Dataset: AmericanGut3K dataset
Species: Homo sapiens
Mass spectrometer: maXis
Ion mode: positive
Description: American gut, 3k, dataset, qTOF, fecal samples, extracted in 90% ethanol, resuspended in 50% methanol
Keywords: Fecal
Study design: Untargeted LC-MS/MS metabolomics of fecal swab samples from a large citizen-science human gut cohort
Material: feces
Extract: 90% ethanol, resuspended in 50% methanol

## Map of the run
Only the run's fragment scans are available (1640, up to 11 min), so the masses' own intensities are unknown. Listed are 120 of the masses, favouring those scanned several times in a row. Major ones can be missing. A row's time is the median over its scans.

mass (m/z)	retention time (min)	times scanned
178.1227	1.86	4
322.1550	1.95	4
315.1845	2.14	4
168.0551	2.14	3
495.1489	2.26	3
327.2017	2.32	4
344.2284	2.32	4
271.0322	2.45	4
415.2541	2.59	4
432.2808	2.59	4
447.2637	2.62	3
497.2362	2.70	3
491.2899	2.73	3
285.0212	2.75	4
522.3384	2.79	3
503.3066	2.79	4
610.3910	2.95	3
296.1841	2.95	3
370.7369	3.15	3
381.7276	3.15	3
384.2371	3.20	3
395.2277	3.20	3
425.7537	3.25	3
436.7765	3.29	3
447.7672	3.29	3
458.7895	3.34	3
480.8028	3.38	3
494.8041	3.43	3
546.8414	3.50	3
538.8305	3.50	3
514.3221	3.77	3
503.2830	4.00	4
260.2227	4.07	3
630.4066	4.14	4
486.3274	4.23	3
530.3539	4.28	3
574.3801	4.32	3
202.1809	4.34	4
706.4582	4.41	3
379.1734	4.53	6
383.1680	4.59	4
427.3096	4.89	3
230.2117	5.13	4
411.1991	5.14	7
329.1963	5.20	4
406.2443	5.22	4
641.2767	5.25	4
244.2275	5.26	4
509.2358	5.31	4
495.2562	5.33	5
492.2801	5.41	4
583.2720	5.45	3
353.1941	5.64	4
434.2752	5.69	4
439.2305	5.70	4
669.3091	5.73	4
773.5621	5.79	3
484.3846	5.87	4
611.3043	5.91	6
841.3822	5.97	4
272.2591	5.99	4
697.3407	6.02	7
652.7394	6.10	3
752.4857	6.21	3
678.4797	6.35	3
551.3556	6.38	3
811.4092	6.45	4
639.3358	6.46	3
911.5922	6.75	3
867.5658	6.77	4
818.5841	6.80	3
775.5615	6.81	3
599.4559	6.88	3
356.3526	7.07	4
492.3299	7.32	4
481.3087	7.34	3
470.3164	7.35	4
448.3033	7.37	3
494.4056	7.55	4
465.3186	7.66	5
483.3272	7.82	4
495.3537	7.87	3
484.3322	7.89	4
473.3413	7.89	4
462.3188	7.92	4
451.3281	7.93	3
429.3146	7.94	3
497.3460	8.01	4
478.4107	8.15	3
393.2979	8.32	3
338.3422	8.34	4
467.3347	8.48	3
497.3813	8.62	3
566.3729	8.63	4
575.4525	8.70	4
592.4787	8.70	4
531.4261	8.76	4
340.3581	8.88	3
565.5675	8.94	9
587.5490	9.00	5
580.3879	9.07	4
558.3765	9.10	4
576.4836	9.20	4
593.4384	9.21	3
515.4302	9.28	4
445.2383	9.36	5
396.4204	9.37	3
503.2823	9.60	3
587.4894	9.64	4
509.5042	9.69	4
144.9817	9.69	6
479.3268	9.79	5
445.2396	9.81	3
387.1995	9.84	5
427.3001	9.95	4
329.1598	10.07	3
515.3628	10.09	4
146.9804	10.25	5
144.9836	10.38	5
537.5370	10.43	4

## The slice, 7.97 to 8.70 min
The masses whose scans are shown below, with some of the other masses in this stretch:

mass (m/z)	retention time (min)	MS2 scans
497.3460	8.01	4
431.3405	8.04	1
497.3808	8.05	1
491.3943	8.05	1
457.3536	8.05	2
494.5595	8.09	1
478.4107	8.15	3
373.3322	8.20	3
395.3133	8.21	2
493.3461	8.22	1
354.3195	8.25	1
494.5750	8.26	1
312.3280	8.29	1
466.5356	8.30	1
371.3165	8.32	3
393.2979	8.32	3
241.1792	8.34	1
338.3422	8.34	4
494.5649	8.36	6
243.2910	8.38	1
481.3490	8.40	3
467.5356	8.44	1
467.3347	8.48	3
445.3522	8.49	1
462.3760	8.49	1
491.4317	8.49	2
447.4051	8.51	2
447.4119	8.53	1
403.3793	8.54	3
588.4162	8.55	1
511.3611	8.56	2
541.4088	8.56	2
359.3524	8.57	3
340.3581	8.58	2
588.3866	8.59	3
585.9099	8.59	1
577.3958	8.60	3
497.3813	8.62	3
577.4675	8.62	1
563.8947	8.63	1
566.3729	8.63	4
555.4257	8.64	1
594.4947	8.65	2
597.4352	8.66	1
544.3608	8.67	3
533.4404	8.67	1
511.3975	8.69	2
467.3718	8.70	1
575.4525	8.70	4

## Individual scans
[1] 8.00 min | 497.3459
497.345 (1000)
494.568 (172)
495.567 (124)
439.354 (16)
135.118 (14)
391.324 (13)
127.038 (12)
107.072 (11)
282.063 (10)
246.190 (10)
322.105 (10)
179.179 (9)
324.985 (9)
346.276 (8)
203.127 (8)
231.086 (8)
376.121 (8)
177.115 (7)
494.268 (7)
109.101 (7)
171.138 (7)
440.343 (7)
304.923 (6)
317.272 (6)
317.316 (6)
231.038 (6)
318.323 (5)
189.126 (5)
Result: Tentative composition C28H49O7+. This scan alone may not settle the call.

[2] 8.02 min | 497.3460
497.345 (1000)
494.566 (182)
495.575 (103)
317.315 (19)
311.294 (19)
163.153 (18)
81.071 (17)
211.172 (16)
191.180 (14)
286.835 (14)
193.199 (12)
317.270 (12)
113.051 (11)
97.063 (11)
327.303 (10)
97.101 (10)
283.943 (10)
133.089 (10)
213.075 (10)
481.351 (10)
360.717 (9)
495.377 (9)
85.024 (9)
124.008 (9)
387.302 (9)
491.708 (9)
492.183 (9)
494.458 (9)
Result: Tentative composition C28H49O7+. This scan alone may not settle the call.

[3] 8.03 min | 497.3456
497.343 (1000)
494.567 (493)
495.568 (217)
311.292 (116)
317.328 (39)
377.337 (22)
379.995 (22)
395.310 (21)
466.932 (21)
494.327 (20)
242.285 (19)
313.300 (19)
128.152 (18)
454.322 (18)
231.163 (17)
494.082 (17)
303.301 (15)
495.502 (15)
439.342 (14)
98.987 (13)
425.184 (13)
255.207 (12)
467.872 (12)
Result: Tentative composition C28H49O7+. This scan alone may not settle the call.

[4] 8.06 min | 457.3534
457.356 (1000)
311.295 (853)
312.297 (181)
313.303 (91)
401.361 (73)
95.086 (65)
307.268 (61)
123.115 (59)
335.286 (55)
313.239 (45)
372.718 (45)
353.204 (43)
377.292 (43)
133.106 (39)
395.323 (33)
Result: Candidate ion formulas, none certain: C26H49O6+, score 0.14. Neutral losses: C6H10O4 to 311.295. Fragments with one fitting formula: 95.086 C7H11+.

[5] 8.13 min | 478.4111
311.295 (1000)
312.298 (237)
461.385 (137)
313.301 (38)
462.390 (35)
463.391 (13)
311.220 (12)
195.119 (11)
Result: The ion is C26H56NO6+. Much of the strong signal is not assigned to this ion.

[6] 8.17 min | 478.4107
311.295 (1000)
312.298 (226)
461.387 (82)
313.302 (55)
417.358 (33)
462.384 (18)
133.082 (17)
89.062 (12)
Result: The ion is C26H56NO6+. Much of the strong signal is not assigned to this ion.

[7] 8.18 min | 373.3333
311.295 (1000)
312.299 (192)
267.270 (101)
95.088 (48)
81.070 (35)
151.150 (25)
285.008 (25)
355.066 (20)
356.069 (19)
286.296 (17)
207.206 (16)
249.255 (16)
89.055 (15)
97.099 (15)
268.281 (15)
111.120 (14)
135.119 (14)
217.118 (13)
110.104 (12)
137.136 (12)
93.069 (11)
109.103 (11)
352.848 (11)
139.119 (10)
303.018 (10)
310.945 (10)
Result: C22H45O4+; most likely C22H44O4 as [M+H]+. No structure assigned. This scan alone may not settle the call. Estimated probability 0.75.
Structure candidates for C22H44O4 [M+H]+, most likely first: 2-(2-hydroxyethoxy)ethyl octadecanoate, CCCCCCCCCCCCCCCCCC(=O)OCCOCCO: 30% | 2-(2-hydroxyethoxy)ethyl 16-methylheptadecanoate, CC(C)CCCCCCCCCCCCCCC(=O)OCCOCCO: 7% | 2-(2-hydroxyethoxy)ethyl 2-octyldecanoate, CCCCCCCCC(CCCCCCCC)C(=O)OCCOCCO: 7% | other: 56%

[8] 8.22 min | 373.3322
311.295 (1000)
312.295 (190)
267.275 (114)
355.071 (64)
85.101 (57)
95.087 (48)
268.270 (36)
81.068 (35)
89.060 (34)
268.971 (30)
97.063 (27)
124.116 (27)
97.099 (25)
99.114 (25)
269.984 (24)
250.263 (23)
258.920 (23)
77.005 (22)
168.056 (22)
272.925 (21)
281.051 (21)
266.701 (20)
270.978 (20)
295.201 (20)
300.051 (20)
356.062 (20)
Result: C22H45O4+; most likely C22H44O4 as [M+H]+. No structure assigned. This scan alone may not settle the call. Estimated probability 0.75.
Structure candidates for C22H44O4 [M+H]+, most likely first: 2-(2-hydroxyethoxy)ethyl octadecanoate, CCCCCCCCCCCCCCCCCC(=O)OCCOCCO: 31% | 2-(2-hydroxyethoxy)ethyl 16-methylheptadecanoate, CC(C)CCCCCCCCCCCCCCC(=O)OCCOCCO: 10% | 2-(2-hydroxyethoxy)ethyl 2-octyldecanoate, CCCCCCCCC(CCCCCCCC)C(=O)OCCOCCO: 4% | other: 55%

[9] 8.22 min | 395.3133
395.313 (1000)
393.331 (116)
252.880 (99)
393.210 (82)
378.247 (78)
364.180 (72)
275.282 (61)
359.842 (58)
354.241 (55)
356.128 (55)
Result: Comes out with scan 7, and the two masses fit one molecule, C22H44O4, as [M+H]+ there and [M+Na]+ here. Without that clue: Tentative composition C24H43O4+. This scan alone may not settle the call.

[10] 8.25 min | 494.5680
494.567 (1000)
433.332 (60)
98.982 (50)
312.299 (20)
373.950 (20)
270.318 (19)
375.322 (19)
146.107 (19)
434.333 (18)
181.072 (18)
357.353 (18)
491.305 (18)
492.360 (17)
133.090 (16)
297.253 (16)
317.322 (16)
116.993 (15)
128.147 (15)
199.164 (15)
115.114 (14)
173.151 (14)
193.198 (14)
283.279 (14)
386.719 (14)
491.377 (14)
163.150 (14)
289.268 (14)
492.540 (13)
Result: Tentative composition C34H72N+. This scan alone may not settle the call.

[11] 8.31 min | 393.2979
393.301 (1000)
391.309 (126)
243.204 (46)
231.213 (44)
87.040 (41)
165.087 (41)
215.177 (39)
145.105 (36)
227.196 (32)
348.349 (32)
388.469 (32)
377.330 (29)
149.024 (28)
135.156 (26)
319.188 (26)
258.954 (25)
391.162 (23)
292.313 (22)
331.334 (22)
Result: Tentative composition C24H41O4+. This scan alone may not settle the call.

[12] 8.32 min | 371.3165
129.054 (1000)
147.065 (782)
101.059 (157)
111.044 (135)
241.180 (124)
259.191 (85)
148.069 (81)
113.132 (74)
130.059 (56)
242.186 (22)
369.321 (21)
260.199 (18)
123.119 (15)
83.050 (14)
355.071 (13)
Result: [M+H]+, C22H42O4, CCCCC(CC)COC(=O)CCCCC(=O)OCC(CC)CCCC, Di(2-ethylhexyl) adipate [level 2] Isomers are not excluded.

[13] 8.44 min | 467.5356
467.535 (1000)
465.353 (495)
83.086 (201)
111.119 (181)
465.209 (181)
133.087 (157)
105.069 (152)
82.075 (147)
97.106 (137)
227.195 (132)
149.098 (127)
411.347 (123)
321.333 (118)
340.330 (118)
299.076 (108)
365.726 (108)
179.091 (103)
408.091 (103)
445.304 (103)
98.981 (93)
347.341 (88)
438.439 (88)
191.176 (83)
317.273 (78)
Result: Fragments with one fitting formula: 105.069 C8H9+, 83.086 C6H11+.

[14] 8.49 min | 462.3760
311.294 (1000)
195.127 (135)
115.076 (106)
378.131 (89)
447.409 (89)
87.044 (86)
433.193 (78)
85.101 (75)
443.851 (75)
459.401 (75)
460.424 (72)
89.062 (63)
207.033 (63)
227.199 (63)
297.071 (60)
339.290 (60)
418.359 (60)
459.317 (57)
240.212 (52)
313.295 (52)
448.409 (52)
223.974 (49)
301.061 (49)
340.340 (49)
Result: Fragments with one fitting formula: 87.044 C4H7O2+, 85.101 C6H13+.

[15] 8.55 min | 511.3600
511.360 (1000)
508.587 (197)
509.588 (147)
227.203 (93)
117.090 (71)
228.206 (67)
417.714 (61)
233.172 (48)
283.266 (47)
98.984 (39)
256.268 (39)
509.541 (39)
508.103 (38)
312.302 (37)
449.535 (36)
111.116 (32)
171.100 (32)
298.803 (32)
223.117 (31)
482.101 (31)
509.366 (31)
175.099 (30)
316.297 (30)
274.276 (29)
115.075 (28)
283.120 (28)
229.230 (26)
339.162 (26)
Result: Tentative composition C27H52NaO7+. Another ion of the same compound would help confirm this.

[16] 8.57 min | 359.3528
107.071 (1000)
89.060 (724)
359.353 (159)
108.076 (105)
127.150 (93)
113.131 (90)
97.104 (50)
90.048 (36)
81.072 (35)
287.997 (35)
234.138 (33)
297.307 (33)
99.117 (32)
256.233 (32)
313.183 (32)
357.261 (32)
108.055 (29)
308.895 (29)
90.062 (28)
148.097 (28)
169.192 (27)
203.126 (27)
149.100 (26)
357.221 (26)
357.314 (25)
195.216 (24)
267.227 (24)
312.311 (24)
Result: C22H47O3+; most likely C22H46O3 as [M+H]+. No structure assigned. This scan alone may not settle the call. Estimated probability 0.89.
Structure candidates for C22H46O3 [M+H]+, most likely first: 2-(2-octadecoxyethoxy)ethanol, CCCCCCCCCCCCCCCCCCOCCOCCO: 39% | 2-[2-(16-methylheptadecoxy)ethoxy]ethanol, CC(C)CCCCCCCCCCCCCCCOCCOCCO: 4% | other: 57%

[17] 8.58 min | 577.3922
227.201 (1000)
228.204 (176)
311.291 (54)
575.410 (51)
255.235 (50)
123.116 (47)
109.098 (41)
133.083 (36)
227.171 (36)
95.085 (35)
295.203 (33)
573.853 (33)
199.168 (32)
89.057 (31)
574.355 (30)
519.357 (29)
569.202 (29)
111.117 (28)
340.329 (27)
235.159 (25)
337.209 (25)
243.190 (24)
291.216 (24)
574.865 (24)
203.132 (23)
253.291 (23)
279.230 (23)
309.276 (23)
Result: Tentative composition C30H57O10+. This scan alone may not settle the call. Estimated probability 0.77.
Structure candidates for C30H56O10 [M+H]+, most likely first: CCCCCCCCCCCC(O)CC(=O)OC(CCCCCCC)CC(=O)OC1OC(CO)C(O)C(O)C1O: 9% | C=C(C)C(=O)OCCOCCOCCOCCOCCOCCOCCOC(=O)CCCCCCCCCCC: 7% | CCCCCCCCCCCC(CC(=O)OC(=O)CC(O)CCCCCCC)OC1OC(CO)C(O)C(O)C1O: 5% | other: 79%

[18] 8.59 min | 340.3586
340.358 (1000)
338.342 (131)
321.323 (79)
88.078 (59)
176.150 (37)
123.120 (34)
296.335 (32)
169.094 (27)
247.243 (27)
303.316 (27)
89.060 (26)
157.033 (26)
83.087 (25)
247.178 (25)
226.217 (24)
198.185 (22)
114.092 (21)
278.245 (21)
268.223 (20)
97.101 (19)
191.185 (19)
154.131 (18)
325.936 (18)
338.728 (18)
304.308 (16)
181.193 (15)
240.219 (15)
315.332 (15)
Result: Tentative composition C22H46NO+. This scan alone may not settle the call.

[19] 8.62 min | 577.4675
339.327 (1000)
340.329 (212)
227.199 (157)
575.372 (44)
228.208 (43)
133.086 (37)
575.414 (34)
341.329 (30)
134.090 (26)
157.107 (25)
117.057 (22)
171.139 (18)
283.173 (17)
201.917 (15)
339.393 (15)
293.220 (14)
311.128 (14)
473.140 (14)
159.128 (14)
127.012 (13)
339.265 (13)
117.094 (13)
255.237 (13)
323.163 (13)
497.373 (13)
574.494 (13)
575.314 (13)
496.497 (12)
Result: Tentative composition C32H65O8+. This scan alone may not settle the call.

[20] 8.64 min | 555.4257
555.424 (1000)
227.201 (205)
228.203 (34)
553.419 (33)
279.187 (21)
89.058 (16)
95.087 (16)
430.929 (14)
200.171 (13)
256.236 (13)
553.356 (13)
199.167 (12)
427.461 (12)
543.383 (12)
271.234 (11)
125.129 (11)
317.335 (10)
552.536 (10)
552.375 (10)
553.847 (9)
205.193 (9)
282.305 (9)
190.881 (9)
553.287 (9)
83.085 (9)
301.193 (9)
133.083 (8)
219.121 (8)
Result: C30H60NaO7+; most likely C30H60O7 as [M+Na]+. No structure assigned. This scan alone may not settle the call. Estimated probability 0.73.
Structure candidates for C30H60O7 [M+Na]+, most likely first: CCCCCCCCCCCC(=O)OCCOCCOCCOCCOCCOCCCCCCCC: 48% | other: 52%

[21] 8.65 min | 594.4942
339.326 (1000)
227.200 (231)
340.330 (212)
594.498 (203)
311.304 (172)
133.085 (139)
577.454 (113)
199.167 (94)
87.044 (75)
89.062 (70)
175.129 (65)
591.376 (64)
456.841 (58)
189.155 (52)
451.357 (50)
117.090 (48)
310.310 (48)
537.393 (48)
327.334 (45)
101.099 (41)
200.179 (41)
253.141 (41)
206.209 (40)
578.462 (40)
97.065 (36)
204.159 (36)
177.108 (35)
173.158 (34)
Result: Tentative composition C32H68NO8+. This scan alone may not settle the call. Much of the strong signal is not assigned to this ion.

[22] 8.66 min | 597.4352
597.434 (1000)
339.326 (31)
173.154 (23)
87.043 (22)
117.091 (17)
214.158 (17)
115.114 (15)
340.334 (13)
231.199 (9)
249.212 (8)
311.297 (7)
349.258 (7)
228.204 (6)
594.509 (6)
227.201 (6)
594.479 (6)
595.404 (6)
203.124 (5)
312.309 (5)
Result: Tentative composition C32H62NaO8+. Another ion of the same compound would help confirm this. Estimated probability 0.61.

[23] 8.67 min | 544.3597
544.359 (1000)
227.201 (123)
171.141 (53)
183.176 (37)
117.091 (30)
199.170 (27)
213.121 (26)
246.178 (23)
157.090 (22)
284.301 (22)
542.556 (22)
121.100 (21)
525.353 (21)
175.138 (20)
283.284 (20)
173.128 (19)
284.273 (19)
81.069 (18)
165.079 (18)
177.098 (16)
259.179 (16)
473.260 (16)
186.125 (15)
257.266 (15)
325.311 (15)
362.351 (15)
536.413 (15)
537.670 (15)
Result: Fragments with one fitting formula: 121.100 C9H13+, 117.091 C6H13O2+, 81.069 C6H9+.

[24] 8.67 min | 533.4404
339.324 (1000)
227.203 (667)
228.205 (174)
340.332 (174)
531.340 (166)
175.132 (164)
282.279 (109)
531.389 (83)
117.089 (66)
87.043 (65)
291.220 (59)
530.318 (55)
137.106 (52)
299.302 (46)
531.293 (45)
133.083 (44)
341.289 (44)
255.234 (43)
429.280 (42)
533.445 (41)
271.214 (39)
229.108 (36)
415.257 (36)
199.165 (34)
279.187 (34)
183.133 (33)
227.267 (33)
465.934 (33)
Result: Elutes with scan 20, and together they fit one molecule, C30H60O7, as [M+Na]+ there and [M+H]+ here. So this ion is probably C30H61O7+.
Structure candidates for C30H60O7 [M+H]+, most likely first: CCCCCCCCCCCCCCCCCCCC(=O)OCCOCCOCCOCCOCCO (in silico): 18% | other: 82%

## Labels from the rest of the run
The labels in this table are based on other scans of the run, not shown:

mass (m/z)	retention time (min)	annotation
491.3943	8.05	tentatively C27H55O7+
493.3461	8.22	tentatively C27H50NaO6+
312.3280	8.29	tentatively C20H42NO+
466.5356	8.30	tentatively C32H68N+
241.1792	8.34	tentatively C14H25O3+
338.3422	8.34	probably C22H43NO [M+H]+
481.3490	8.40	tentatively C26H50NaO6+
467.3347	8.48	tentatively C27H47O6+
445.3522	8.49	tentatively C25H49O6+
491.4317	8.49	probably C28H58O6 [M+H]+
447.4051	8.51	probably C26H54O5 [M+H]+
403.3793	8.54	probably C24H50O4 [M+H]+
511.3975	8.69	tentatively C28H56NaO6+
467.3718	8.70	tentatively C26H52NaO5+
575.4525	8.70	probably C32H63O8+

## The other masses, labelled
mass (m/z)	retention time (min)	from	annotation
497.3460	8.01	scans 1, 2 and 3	tentatively C28H49O7+
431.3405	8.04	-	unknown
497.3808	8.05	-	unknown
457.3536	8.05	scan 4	unknown
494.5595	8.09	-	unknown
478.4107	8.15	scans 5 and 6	probably C26H56NO6+ (the spectrum may be mixed)
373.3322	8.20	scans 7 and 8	probably C22H44O4 [M+H]+
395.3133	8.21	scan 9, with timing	tentatively C24H43O4+, though it may just be [M+Na]+ of the molecule that gives 373.3322 (C22H44O4)
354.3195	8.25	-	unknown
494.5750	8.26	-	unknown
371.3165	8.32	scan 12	putatively Di(2-ethylhexyl) adipate, C22H42O4 [M+H]+, usually a lab contaminant
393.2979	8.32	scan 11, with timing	tentatively C24H41O4+, though it may just be [M+Na]+ of the molecule that gives 371.3165 (putatively Di(2-ethylhexyl) adipate), usually a lab contaminant
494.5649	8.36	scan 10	tentatively C34H72N+
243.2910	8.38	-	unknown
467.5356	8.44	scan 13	unknown
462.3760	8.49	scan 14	unknown
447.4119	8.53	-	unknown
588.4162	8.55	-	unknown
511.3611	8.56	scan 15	tentatively C27H52NaO7+
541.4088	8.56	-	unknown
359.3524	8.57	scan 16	probably C22H46O3 [M+H]+
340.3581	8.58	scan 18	tentatively C22H46NO+
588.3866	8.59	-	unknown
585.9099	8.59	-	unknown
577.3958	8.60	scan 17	tentatively C30H57O10+
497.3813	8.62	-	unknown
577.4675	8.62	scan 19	tentatively C32H65O8+
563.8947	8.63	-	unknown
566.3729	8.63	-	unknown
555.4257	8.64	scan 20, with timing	probably [M+Na]+ of the molecule that gives 533.4404 (C30H60O7)
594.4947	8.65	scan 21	tentatively C32H68NO8+ (the spectrum may be mixed)
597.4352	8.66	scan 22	tentatively C32H62NaO8+
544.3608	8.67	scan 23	unknown
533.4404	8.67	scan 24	probably C30H60O7 [M+H]+

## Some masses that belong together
- At 8.67 min, 2 masses probably come from one molecule, C30H60O7: 533.4404 [M+H]+ and 555.4257 [M+Na]+.